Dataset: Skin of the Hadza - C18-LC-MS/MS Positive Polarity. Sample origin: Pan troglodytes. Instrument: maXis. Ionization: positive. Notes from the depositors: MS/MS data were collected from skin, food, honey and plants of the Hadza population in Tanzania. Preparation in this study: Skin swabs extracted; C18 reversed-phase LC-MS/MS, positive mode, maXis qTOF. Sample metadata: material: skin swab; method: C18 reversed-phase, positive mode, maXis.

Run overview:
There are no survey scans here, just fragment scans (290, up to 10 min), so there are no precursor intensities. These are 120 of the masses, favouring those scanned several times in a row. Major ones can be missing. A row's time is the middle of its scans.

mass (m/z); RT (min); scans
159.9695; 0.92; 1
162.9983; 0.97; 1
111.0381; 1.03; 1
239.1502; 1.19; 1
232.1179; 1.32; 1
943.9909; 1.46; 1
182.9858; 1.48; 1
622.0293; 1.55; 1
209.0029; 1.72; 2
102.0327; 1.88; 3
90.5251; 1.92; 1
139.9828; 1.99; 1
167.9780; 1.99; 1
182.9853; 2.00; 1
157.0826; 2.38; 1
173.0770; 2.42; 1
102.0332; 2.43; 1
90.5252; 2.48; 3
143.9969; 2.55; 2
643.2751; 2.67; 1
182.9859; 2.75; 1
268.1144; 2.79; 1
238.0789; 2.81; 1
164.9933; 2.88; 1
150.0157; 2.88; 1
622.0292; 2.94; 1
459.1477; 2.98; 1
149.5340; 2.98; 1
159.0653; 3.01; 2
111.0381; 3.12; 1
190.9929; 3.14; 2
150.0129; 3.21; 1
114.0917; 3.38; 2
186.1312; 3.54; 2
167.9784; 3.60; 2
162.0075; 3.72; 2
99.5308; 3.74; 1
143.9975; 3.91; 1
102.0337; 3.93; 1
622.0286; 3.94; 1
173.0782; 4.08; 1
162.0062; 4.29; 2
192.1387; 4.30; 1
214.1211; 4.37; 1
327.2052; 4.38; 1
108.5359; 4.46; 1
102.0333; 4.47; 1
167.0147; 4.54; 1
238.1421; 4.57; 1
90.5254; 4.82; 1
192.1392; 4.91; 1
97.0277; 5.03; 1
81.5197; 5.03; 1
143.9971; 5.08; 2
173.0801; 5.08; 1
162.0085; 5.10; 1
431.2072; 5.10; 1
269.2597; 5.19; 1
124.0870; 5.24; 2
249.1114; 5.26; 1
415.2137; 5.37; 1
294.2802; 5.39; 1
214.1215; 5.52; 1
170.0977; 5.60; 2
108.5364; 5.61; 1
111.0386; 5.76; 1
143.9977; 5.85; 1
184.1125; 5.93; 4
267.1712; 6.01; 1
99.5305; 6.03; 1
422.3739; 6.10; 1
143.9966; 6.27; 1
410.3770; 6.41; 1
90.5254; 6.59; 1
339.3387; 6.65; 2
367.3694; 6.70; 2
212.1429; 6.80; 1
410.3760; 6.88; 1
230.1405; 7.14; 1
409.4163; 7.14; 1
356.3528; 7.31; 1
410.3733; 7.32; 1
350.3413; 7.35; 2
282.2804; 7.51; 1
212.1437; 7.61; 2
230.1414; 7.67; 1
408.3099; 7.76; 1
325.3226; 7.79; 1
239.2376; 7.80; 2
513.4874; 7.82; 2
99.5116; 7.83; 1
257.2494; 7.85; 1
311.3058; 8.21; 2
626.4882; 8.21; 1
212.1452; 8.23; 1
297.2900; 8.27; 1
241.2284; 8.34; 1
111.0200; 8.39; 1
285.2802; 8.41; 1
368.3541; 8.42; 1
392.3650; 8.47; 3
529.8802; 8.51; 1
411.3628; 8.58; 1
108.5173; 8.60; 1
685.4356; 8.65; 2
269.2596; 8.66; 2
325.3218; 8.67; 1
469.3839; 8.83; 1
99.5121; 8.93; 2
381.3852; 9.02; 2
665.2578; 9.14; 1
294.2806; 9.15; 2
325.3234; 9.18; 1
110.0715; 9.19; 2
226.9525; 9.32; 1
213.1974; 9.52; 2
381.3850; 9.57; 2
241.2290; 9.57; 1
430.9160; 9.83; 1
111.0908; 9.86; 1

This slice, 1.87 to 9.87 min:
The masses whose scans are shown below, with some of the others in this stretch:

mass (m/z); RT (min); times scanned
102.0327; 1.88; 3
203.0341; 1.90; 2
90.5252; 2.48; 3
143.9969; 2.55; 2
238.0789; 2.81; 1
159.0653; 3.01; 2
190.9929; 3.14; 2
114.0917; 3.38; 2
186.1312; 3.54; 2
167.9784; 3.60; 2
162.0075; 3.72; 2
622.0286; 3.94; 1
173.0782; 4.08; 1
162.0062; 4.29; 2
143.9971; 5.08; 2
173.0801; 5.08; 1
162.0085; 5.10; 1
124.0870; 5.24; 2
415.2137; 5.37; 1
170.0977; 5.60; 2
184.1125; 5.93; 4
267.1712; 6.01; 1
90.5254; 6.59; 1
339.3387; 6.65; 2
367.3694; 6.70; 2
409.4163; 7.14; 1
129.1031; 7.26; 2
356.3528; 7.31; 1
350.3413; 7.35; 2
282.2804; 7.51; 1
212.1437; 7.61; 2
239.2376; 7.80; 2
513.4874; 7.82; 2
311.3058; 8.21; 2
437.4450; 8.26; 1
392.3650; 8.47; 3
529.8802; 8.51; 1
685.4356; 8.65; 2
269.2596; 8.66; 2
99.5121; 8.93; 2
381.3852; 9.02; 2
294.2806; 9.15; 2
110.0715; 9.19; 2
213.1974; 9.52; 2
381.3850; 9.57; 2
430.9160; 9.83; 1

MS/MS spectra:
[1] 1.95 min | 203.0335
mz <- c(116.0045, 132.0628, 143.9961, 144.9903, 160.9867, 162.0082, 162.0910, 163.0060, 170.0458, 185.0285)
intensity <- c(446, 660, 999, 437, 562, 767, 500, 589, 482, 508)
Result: Ion formula probably C6H8ClN4O2+.

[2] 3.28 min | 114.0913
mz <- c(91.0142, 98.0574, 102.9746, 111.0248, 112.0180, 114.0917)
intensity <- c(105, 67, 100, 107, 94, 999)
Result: Ion formula probably C6H12NO+.

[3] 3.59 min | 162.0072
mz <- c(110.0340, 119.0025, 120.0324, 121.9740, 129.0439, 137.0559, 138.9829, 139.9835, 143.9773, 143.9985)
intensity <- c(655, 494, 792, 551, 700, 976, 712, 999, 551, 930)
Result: Mass differences fit HNCO to 119.0025. Fragments with one fitting formula: 110.0340 C4H4N3O+.

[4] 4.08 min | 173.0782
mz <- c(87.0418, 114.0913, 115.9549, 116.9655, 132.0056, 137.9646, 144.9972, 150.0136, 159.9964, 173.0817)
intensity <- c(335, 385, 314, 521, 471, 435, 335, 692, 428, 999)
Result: No annotation.

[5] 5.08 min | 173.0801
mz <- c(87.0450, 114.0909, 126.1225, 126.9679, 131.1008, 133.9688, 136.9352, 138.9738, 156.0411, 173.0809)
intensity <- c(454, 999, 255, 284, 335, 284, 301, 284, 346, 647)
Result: Fragments with one fitting formula: 87.0450 C4H7O2+.

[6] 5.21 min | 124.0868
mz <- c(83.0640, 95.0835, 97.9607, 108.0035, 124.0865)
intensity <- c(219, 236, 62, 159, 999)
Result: Ion formula probably C6H10N3+. A better scan would help confirm this.

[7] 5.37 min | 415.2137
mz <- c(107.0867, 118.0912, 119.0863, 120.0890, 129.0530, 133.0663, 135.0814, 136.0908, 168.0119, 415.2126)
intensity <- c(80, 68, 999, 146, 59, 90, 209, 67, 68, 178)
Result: C24H31O6+; most likely C24H30O6 as [M+H]+. No structure assigned. Confidence 0.79.
Peaks:
  415.2126 precursor
  135.0814 C9H11O+
  133.0663 C9H9O+
  119.0863 C9H11+
  107.0867 C8H11+

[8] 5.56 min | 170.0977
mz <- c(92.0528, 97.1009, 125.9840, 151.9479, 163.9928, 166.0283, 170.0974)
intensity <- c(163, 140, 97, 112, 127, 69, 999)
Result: Ion formula probably C12H12N+. A better scan would help confirm this.

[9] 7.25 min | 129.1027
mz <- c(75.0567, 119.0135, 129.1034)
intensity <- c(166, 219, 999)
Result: Ion formula probably C6H13N2O+. A better scan would help confirm this.

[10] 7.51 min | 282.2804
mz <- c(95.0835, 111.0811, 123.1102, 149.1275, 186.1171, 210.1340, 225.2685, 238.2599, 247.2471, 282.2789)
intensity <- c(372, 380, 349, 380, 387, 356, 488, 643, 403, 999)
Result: Ion formula probably C18H36NO+. Much of the strong signal is not assigned to this ion.

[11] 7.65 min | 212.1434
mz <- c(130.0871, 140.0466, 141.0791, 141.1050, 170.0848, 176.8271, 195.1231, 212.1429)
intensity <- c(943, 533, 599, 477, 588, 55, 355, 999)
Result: Ion formula probably C15H18N+. A better scan would help confirm this. Much of the strong signal is not assigned to this ion.

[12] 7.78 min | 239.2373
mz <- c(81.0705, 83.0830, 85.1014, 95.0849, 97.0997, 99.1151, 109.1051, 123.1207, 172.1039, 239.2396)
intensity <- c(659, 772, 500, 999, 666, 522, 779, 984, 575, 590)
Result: Ion formula probably C16H31O+. Much of the strong signal is not assigned to this ion.

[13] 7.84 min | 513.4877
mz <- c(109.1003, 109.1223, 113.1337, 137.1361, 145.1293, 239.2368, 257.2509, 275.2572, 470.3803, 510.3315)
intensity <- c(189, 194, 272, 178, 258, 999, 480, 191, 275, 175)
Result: Ion formula probably C32H65O4+. Much of the strong signal is not assigned to this ion.

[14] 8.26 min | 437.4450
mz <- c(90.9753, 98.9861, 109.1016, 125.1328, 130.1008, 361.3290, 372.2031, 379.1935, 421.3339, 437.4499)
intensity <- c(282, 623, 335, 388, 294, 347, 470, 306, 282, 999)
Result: Fragments with one fitting formula: 125.1328 C9H17+, 109.1016 C8H13+.

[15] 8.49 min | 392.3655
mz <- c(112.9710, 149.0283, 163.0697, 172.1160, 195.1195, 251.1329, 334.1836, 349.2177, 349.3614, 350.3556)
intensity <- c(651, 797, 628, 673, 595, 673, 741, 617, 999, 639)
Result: Mass differences fit C2H2O to 350.3556, HNCO to 349.3614.

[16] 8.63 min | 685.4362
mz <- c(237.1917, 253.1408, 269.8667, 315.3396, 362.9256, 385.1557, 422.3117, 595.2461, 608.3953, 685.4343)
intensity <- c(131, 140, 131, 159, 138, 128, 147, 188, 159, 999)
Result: Composition C42H63NaO4P+; not identified further. This ion alone may not settle the call.

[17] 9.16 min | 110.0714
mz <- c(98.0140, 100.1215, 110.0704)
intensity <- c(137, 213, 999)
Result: Ion formula probably C5H8N3+. A better scan would help confirm this.

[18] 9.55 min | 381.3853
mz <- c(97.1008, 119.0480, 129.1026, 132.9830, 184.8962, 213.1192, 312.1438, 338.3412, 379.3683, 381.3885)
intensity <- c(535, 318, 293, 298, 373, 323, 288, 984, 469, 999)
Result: Fragments with one fitting formula: 97.1008 C7H13+. Tentative formulas, best first: C24H49N2O+ 0.17.

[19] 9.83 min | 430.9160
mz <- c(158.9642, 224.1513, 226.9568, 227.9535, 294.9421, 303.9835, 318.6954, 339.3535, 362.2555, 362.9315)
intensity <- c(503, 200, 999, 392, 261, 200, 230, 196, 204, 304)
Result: Reads as salt cluster ion. A better scan would help confirm this. Confidence 0.73.

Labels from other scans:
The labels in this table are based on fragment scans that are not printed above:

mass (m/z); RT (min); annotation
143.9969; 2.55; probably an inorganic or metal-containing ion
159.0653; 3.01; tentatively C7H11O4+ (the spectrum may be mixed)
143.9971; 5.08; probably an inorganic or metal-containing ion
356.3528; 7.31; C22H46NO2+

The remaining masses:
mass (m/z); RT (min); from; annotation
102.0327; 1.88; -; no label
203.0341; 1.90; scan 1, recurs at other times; tentatively C6H8ClN4O2+ (perhaps background, or a peak's tail)
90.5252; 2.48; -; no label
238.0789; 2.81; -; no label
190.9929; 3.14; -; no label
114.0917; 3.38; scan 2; tentatively C6H12NO+
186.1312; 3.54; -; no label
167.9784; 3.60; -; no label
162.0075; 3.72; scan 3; no label
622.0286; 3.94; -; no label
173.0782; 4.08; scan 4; no label
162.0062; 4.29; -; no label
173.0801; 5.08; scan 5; no label
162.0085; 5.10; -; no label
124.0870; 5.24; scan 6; tentatively C6H10N3+
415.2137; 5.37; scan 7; probably C24H30O6 [M+H]+
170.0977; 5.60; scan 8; tentatively C12H12N+
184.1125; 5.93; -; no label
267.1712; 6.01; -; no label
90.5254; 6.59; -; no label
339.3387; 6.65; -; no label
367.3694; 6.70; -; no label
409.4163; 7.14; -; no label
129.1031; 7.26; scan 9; tentatively C6H13N2O+
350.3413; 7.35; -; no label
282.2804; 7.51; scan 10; tentatively C18H36NO+ (the spectrum may be mixed)
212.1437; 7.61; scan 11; tentatively C15H18N+ (the spectrum may be mixed)
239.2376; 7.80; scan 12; tentatively C16H31O+ (the spectrum may be mixed)
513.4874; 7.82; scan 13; tentatively C32H65O4+ (the spectrum may be mixed)
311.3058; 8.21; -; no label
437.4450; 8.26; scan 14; no label
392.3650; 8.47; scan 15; no label
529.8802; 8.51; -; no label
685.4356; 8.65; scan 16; probably C42H63NaO4P+
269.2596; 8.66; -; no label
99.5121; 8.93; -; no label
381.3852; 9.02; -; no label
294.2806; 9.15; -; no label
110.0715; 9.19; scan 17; tentatively C5H8N3+
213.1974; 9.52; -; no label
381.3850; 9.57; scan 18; no label
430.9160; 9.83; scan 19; probably a salt cluster ion